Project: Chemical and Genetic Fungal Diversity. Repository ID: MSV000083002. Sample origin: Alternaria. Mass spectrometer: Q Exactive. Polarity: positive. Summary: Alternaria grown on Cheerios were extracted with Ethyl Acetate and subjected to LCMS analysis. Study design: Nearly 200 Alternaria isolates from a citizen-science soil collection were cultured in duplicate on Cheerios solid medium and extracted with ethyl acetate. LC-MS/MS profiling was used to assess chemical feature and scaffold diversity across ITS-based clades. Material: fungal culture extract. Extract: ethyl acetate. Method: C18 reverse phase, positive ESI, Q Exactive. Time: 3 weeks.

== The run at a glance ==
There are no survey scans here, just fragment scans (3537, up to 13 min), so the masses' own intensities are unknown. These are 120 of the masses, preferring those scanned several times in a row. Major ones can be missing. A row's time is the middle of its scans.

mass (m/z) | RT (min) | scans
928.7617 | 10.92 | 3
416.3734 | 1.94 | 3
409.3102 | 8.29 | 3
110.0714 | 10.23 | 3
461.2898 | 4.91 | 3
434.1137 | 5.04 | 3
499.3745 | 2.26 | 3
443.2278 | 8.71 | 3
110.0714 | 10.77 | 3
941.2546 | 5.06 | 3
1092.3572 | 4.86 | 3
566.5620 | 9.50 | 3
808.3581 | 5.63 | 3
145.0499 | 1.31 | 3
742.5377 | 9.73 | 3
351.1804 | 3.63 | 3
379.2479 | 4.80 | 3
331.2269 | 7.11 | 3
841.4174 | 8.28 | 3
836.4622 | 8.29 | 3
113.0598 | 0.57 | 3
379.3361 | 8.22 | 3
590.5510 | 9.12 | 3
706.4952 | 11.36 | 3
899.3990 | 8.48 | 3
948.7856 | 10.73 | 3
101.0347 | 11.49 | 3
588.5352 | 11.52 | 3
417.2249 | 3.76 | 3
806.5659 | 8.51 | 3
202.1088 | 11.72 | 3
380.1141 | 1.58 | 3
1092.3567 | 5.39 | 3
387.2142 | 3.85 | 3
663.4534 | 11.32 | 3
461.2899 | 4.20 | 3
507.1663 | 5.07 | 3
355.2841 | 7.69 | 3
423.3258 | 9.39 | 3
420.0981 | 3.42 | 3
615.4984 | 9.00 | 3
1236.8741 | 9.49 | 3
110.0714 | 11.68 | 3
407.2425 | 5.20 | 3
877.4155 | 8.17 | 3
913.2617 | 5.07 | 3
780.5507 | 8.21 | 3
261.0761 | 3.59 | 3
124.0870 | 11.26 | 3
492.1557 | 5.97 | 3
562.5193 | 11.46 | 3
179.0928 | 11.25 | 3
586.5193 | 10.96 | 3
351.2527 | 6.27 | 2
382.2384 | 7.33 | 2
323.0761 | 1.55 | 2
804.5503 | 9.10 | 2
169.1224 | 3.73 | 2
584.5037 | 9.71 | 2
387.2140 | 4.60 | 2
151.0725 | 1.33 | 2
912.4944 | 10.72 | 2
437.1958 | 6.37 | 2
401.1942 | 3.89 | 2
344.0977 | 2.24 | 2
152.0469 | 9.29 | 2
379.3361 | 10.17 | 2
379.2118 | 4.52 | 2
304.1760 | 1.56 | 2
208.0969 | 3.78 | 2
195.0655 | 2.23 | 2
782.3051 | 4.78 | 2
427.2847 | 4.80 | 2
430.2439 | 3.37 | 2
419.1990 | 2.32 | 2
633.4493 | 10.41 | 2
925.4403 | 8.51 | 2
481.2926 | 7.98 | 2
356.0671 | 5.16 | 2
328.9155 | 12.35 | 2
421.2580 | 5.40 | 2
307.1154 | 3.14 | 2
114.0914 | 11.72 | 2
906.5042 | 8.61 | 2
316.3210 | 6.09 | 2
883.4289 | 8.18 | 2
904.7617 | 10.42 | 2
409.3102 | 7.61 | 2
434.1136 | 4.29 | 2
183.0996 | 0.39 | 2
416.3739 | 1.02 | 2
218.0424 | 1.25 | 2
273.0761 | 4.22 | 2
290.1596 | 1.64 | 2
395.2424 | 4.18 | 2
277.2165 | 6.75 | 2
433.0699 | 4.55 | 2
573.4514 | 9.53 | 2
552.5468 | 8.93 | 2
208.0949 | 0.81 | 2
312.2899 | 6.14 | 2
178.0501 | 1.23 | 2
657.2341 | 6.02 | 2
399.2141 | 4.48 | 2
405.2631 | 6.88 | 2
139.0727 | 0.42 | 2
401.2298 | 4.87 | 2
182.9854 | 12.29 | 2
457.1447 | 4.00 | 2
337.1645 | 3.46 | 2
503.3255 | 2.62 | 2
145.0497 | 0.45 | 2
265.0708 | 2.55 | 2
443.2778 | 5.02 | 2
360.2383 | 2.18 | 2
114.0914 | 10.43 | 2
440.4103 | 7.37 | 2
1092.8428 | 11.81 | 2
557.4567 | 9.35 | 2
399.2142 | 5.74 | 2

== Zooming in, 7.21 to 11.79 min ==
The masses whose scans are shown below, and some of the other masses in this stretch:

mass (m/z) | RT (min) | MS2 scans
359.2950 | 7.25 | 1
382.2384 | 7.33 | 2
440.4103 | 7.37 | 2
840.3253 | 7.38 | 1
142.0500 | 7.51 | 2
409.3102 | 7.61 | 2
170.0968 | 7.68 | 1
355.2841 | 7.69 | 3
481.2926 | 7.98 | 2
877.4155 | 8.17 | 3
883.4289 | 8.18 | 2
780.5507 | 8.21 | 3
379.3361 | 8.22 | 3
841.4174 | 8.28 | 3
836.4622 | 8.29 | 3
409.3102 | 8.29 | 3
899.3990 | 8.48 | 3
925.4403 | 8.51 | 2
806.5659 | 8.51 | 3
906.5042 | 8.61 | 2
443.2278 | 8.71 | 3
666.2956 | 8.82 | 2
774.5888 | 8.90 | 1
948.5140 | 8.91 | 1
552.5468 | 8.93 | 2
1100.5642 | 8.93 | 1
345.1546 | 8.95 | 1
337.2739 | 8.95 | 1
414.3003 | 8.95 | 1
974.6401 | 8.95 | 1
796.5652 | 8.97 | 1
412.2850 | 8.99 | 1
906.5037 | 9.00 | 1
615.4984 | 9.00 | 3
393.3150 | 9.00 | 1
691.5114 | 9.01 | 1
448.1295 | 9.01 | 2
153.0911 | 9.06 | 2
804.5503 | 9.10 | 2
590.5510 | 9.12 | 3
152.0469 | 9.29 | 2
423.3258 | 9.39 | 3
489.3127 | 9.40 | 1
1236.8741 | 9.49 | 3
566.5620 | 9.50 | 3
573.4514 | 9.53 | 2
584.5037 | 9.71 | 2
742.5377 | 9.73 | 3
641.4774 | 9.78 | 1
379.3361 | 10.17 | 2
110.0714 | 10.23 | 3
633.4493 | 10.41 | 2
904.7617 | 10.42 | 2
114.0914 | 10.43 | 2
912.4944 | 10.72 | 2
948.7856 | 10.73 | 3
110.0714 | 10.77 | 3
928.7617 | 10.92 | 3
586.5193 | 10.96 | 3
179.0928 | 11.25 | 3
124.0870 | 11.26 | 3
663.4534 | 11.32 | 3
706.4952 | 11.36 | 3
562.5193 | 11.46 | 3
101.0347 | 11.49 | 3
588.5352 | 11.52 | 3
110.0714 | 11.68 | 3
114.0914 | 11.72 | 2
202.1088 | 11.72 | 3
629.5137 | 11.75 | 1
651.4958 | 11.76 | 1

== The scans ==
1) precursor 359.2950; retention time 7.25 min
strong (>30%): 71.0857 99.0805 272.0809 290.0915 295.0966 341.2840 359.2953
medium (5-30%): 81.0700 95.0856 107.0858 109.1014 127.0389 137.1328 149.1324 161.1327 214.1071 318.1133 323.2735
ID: Ion formula probably C24H39O2+. (p = 0.83).
Assigned peaks: 359.2953 precursor; 341.2840 C24H37O+; 323.2735 C24H35+; 161.1327 C12H17+; 149.1324 C11H17+; 137.1328 C10H17+; 109.1014 C8H13+; 107.0858 C8H11+; 99.0805 C6H11O+; 95.0856 C7H11+; 81.0700 C6H9+; 71.0857 C5H11+

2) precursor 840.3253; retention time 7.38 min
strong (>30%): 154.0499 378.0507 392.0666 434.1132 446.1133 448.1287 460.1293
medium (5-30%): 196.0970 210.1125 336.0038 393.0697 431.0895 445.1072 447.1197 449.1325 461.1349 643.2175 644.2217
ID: Low-mass fragments fit 154.0499 C7H8NO3+.

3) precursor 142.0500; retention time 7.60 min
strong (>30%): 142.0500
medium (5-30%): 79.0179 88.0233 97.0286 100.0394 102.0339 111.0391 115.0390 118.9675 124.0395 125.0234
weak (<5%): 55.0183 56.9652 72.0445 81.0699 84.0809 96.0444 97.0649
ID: Ion formula probably C6H8NO3+. (p = 0.56).
Assigned peaks: 142.0500 precursor; 125.0234 C6H5O3+; 124.0395 C6H6NO2+; 115.0390 C5H7O3+; 100.0394 C4H6NO2+; 97.0286 C5H5O2+; 96.0444 C5H6NO+; 79.0179 C5H3O+; 72.0445 C3H6NO+; 55.0183 C3H3O+

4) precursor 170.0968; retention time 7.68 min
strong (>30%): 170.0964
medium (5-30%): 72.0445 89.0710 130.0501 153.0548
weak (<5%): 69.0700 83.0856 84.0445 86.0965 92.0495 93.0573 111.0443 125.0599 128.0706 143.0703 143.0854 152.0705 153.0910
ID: Neutral losses: HCN to 143.0854, C6H6 to 92.0495. Low-mass fragments fit 143.0854 C11H11+, 92.0495 C6H6N+.

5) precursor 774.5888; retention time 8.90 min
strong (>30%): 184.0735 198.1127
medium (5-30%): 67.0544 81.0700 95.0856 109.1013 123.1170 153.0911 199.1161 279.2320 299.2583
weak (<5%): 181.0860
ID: Low-mass fragments fit 123.1170 C9H15+, 109.1013 C8H13+, 95.0856 C7H11+, 81.0700 C6H9+, 67.0544 C5H7+.

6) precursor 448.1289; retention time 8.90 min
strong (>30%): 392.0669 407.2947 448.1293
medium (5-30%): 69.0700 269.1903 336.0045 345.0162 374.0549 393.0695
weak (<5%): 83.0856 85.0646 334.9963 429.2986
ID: Neutral losses: C4H8 to 392.0669. Low-mass fragments fit 69.0700 C5H9+.

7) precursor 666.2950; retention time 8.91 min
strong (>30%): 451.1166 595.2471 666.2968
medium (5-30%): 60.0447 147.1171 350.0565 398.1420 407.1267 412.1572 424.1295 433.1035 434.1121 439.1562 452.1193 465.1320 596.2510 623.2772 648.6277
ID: Low-mass fragments fit 147.1171 C11H15+, 60.0447 C2H6NO+.

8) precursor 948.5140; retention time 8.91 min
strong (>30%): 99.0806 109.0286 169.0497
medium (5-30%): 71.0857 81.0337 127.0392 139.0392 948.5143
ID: Ion formula probably C46H78NO19+. (p = 0.60).
Assigned peaks: 948.5143 precursor; 169.0497 C8H9O4+; 139.0392 C7H7O3+; 127.0392 C6H7O3+; 109.0286 C6H5O2+; 99.0806 C6H11O+; 81.0337 C5H5O+; 71.0857 C5H11+

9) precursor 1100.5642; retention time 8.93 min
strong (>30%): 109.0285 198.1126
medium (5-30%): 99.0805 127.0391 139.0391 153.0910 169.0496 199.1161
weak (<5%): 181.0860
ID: Low-mass fragments fit 169.0496 C8H9O4+, 139.0391 C7H7O3+, 127.0391 C6H7O3+, 109.0285 C6H5O2+, 99.0805 C6H11O+.

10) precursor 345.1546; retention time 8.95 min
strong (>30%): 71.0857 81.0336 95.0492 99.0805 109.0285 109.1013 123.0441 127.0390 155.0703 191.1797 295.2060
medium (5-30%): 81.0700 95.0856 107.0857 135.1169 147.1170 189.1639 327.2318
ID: Ion formula probably C16H25O8+. (p = 0.77).
Assigned peaks: 189.1639 C14H21+; 155.0703 C8H11O3+; 147.1170 C11H15+; 135.1169 C10H15+; 127.0390 C6H7O3+; 123.0441 C7H7O2+; 109.1013 C8H13+; 109.0285 C6H5O2+; 107.0857 C8H11+; 99.0805 C6H11O+; 95.0856 C7H11+; 95.0492 C6H7O+; 81.0700 C6H9+; 81.0336 C5H5O+; 71.0857 C5H11+

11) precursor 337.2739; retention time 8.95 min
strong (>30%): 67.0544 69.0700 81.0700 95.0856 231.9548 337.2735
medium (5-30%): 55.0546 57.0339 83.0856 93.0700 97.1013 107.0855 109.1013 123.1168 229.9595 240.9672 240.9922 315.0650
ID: Probably MG 18:2, C21H38O4, as [M+H-H2O]+. (p = 0.73).
Assigned peaks: 337.2735 precursor; 123.1168 C9H15+; 109.1013 C8H13+; 107.0855 C8H11+; 97.1013 C7H13+; 95.0856 C7H11+; 93.0700 C7H9+; 83.0856 C6H11+; 81.0700 C6H9+; 69.0700 C5H9+; 67.0544 C5H7+; 57.0339 C3H5O+; 55.0546 C4H7+

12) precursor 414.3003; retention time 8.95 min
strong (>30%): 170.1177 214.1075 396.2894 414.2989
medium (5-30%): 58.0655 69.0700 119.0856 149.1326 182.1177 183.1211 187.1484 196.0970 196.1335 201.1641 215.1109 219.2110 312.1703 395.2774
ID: Likely formula C26H39NO3 ([M+H]+, ion C26H40NO3+). (p = 0.97).
Assigned peaks: 414.2989 precursor; 396.2894 C26H38NO2+; 219.2110 C16H27+; 201.1641 C15H21+; 196.1335 C11H18NO2+; 196.0970 C10H14NO3+; 187.1484 C14H19+; 182.1177 C10H16NO2+; 170.1177 C9H16NO2+; 149.1326 C11H17+; 119.0856 C9H11+; 69.0700 C5H9+; 58.0655 C3H8N+
Structure candidates for C26H39NO3 [M+H]+, most likely first: CC=C(C)C1C=CC2CC(C)CC(C)C2C1C(O)=C1C(=O)C(C(C)CC)N(C)C1=O: 8%; Trichobotrysin E, CC=C(C)C1C(C)=CC2CCCC(C)C2C1C(O)=C1C(=O)C(C(C)CC)N(C)C1=O: 8%; none of these: 84%

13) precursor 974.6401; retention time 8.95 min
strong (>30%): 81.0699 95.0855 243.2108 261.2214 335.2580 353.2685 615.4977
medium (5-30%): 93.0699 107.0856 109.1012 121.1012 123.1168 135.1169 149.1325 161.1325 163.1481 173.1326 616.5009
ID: Low-mass fragments fit 173.1326 C13H17+, 163.1481 C12H19+, 161.1325 C12H17+, 149.1325 C11H17+, 135.1169 C10H15+, 123.1168 C9H15+, 121.1012 C9H13+, 109.1012 C8H13+, 107.0856 C8H11+, 95.0855 C7H11+, 93.0699 C7H9+, 81.0699 C6H9+.

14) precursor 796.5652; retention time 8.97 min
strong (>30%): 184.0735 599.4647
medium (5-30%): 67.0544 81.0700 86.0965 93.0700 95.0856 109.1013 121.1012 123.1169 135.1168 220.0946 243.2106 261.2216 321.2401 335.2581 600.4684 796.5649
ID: Low-mass fragments fit 135.1168 C10H15+, 123.1169 C9H15+, 121.1012 C9H13+, 109.1013 C8H13+, 95.0856 C7H11+, 93.0700 C7H9+, 86.0965 C5H12N+, 81.0700 C6H9+, 67.0544 C5H7+.

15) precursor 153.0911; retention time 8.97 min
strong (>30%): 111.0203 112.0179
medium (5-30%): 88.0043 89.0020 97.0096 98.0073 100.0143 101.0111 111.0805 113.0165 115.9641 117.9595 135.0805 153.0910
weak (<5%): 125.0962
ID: Composition C9H13O2+; not identified further. This scan alone may not settle the call. Some main peaks are unassigned, so the spectrum may be mixed.

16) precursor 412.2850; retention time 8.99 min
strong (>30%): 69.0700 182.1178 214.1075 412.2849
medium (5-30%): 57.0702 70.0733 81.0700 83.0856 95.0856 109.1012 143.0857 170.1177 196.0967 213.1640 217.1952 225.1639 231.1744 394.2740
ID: Likely formula C26H37NO3 ([M+H]+, ion C26H38NO3+). (p = 0.78).
Assigned peaks: 412.2849 precursor; 394.2740 C26H36NO2+; 231.1744 C16H23O+; 225.1639 C17H21+; 217.1952 C16H25+; 213.1640 C16H21+; 196.0967 C10H14NO3+; 182.1178 C10H16NO2+; 170.1177 C9H16NO2+; 143.0857 C11H11+; 109.1012 C8H13+; 95.0856 C7H11+; 83.0856 C6H11+; 81.0700 C6H9+; 69.0700 C5H9+; 57.0702 C4H9+

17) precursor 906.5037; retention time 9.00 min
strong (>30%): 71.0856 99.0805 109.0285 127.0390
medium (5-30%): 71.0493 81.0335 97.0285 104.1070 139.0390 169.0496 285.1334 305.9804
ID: Ion formula probably C44H76NO18+. (p = 0.69).
Assigned peaks: 285.1334 C14H21O6+; 169.0496 C8H9O4+; 139.0390 C7H7O3+; 127.0390 C6H7O3+; 109.0285 C6H5O2+; 99.0805 C6H11O+; 97.0285 C5H5O2+; 81.0335 C5H5O+; 71.0856 C5H11+; 71.0493 C4H7O+

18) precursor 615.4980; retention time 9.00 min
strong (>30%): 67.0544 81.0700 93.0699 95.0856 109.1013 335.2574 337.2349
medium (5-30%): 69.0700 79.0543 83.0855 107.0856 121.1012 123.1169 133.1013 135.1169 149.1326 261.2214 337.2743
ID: Composition C39H67O5+; not identified further. (p = 0.99). Class: Glycerolipids.
Assigned peaks: 337.2743 C21H37O3+; 335.2574 C21H35O3+; 261.2214 C18H29O+; 149.1326 C11H17+; 135.1169 C10H15+; 133.1013 C10H13+; 123.1169 C9H15+; 121.1012 C9H13+; 109.1013 C8H13+; 107.0856 C8H11+; 95.0856 C7H11+; 93.0699 C7H9+; 83.0855 C6H11+; 81.0700 C6H9+; 79.0543 C6H7+; 69.0700 C5H9+; 67.0544 C5H7+

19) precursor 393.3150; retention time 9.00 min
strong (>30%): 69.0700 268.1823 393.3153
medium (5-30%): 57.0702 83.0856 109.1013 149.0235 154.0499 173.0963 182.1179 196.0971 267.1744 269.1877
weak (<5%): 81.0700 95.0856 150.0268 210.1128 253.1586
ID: [M+H]+ of C28H40O; best candidate, uncertain: Ergosta-4,6,8(14),22-tetraen-3-one, CC(C)C(C)C=CC(C)C1CCC2=C3C=CC4=CC(=O)CCC4(C)C3CCC21C. (p = 0.65).
Assigned peaks: 393.3153 precursor; 268.1823 C19H24O+•; 267.1744 C19H23O+; 253.1586 C18H21O+; 173.0963 C12H13O+; 109.1013 C8H13+; 95.0856 C7H11+; 83.0856 C6H11+; 81.0700 C6H9+; 69.0700 C5H9+; 57.0702 C4H9+
Structure candidates for C28H40O [M+H]+, most likely first: Ergosta-4,6,8(14),22-tetraen-3-one, CC(C)C(C)C=CC(C)C1CCC2=C3C=CC4=CC(=O)CCC4(C)C3CCC21C: 65%; none of these: 35%

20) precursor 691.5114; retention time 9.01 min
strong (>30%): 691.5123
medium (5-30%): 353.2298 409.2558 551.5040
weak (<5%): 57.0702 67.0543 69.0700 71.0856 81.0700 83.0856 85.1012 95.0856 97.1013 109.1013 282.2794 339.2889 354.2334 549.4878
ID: Low-mass fragments fit 109.1013 C8H13+, 97.1013 C7H13+, 95.0856 C7H11+, 85.1012 C6H13+, 83.0856 C6H11+, 81.0700 C6H9+, 71.0856 C5H11+, 69.0700 C5H9+, 67.0543 C5H7+, 57.0702 C4H9+.

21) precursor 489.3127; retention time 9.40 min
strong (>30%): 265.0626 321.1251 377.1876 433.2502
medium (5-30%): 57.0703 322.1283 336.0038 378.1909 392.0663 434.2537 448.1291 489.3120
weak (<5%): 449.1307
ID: Ion formula probably C29H46O4P+. Another ion of the same compound would help confirm this. (p = 0.65).
Assigned peaks: 489.3120 precursor; 433.2502 C25H38O4P+; 377.1876 C21H30O4P+; 321.1251 C17H22O4P+; 265.0626 C13H14O4P+; 57.0703 C4H9+

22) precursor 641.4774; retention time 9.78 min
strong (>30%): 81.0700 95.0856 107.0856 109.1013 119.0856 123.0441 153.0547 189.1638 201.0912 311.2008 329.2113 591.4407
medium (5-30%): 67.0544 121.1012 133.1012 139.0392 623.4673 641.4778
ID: Ion formula probably C40H65O6+. (p = 0.81).
Assigned peaks: 641.4778 precursor; 623.4673 C40H63O5+; 591.4407 C39H59O4+; 329.2113 C21H29O3+; 311.2008 C21H27O2+; 201.0912 C13H13O2+; 189.1638 C14H21+; 153.0547 C8H9O3+; 139.0392 C7H7O3+; 133.1012 C10H13+; 123.0441 C7H7O2+; 121.1012 C9H13+; 119.0856 C9H11+; 109.1013 C8H13+; 107.0856 C8H11+; 95.0856 C7H11+; 81.0700 C6H9+; 67.0544 C5H7+
Structure candidates for C40H64O6 [M+H]+, most likely first: CCCCCC=CCC=CCCCCCCCC(=O)OCC(C)CCCC(C)C1=CCC2(C)OC3=C(CC12)C(=O)C(OC)CC3O (in silico): 11%; none of these: 89%

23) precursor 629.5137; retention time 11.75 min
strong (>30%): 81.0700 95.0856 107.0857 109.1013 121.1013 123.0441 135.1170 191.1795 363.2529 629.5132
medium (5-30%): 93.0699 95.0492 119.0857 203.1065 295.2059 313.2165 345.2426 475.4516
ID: Composition C40H69O5+; not identified further. (p = 0.93).
Assigned peaks: 629.5132 precursor; 475.4516 C32H59O2+; 363.2529 C22H35O4+; 345.2426 C22H33O3+; 313.2165 C21H29O2+; 295.2059 C21H27O+; 203.1065 C13H15O2+; 191.1795 C14H23+; 135.1170 C10H15+; 123.0441 C7H7O2+; 121.1013 C9H13+; 119.0857 C9H11+; 109.1013 C8H13+; 107.0857 C8H11+; 95.0856 C7H11+; 95.0492 C6H7O+; 93.0699 C7H9+; 81.0700 C6H9+

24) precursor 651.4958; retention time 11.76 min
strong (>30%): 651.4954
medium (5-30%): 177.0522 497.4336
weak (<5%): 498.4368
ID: Composition C40H68NaO5+; not identified further. Another ion of the same compound would help confirm this. (p = 0.91).
Assigned peaks: 651.4954 precursor; 497.4336 C32H58NaO2+; 177.0522 C8H10NaO3+

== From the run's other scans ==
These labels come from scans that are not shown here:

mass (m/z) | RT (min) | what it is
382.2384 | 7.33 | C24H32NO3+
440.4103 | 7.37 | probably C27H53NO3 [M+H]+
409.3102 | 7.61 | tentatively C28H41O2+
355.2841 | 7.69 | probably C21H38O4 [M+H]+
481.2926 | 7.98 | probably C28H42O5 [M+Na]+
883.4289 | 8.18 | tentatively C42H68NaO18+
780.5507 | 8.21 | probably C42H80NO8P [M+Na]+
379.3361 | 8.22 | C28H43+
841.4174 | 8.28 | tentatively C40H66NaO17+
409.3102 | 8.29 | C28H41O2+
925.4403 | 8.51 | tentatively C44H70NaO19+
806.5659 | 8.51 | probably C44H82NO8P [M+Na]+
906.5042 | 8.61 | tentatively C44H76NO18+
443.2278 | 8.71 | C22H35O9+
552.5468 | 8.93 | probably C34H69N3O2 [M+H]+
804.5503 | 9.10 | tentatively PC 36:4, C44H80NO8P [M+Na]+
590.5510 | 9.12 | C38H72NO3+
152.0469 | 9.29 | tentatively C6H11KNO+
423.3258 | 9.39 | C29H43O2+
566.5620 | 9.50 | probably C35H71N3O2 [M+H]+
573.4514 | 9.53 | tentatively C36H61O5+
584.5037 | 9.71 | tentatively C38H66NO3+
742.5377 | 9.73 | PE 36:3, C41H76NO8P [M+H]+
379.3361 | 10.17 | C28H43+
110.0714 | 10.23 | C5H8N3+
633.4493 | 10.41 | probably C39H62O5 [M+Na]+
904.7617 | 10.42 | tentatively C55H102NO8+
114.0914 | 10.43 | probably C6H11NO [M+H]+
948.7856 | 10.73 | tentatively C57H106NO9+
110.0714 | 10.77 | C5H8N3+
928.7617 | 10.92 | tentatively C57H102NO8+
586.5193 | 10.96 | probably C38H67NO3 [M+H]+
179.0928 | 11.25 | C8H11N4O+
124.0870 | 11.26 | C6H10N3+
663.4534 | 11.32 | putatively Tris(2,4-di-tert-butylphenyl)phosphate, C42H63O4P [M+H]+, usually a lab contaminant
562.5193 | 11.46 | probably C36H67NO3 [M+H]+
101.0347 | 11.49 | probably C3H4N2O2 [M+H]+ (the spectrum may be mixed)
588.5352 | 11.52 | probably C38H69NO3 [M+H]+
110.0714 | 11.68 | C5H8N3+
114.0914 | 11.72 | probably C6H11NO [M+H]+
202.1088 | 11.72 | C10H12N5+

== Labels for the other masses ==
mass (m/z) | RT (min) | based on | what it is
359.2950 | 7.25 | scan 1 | tentatively C24H39O2+
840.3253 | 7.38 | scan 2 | unassigned
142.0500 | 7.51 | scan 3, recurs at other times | tentatively C6H8NO3+ (perhaps background, or a peak's tail)
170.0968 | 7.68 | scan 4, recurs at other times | unassigned (perhaps background, or a peak's tail)
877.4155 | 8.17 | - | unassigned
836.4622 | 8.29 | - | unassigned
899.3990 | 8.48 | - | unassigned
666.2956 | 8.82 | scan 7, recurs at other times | unassigned (perhaps background, or a peak's tail)
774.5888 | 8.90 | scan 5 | unassigned
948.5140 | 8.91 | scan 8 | tentatively C46H78NO19+
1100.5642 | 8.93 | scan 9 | unassigned
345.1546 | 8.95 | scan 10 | tentatively C16H25O8+
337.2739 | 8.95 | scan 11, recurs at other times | likely MG 18:2, C21H38O4 [M+H-H2O]+ (perhaps background, or a peak's tail)
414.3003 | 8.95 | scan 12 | probably C26H39NO3 [M+H]+
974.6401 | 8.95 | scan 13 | unassigned
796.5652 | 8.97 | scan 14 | unassigned
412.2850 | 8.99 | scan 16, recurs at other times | probably C26H37NO3 [M+H]+ (perhaps background, or a peak's tail)
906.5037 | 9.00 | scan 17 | tentatively C44H76NO18+
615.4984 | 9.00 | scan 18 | C39H67O5+
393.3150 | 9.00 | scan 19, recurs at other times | tentatively Ergosta-4,6,8(14),22-tetraen-3-one, C28H40O [M+H]+ (perhaps background, or a peak's tail)
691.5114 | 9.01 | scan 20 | unassigned
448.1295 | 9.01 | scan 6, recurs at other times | unassigned (perhaps background, or a peak's tail)
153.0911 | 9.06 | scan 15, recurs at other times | probably C9H13O2+ (the spectrum may be mixed) (perhaps background, or a peak's tail)
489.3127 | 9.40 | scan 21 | tentatively C29H46O4P+
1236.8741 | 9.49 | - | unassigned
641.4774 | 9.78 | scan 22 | tentatively C40H65O6+
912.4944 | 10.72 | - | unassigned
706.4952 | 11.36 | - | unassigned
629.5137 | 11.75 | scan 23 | C40H69O5+
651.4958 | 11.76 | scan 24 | probably C40H68NaO5+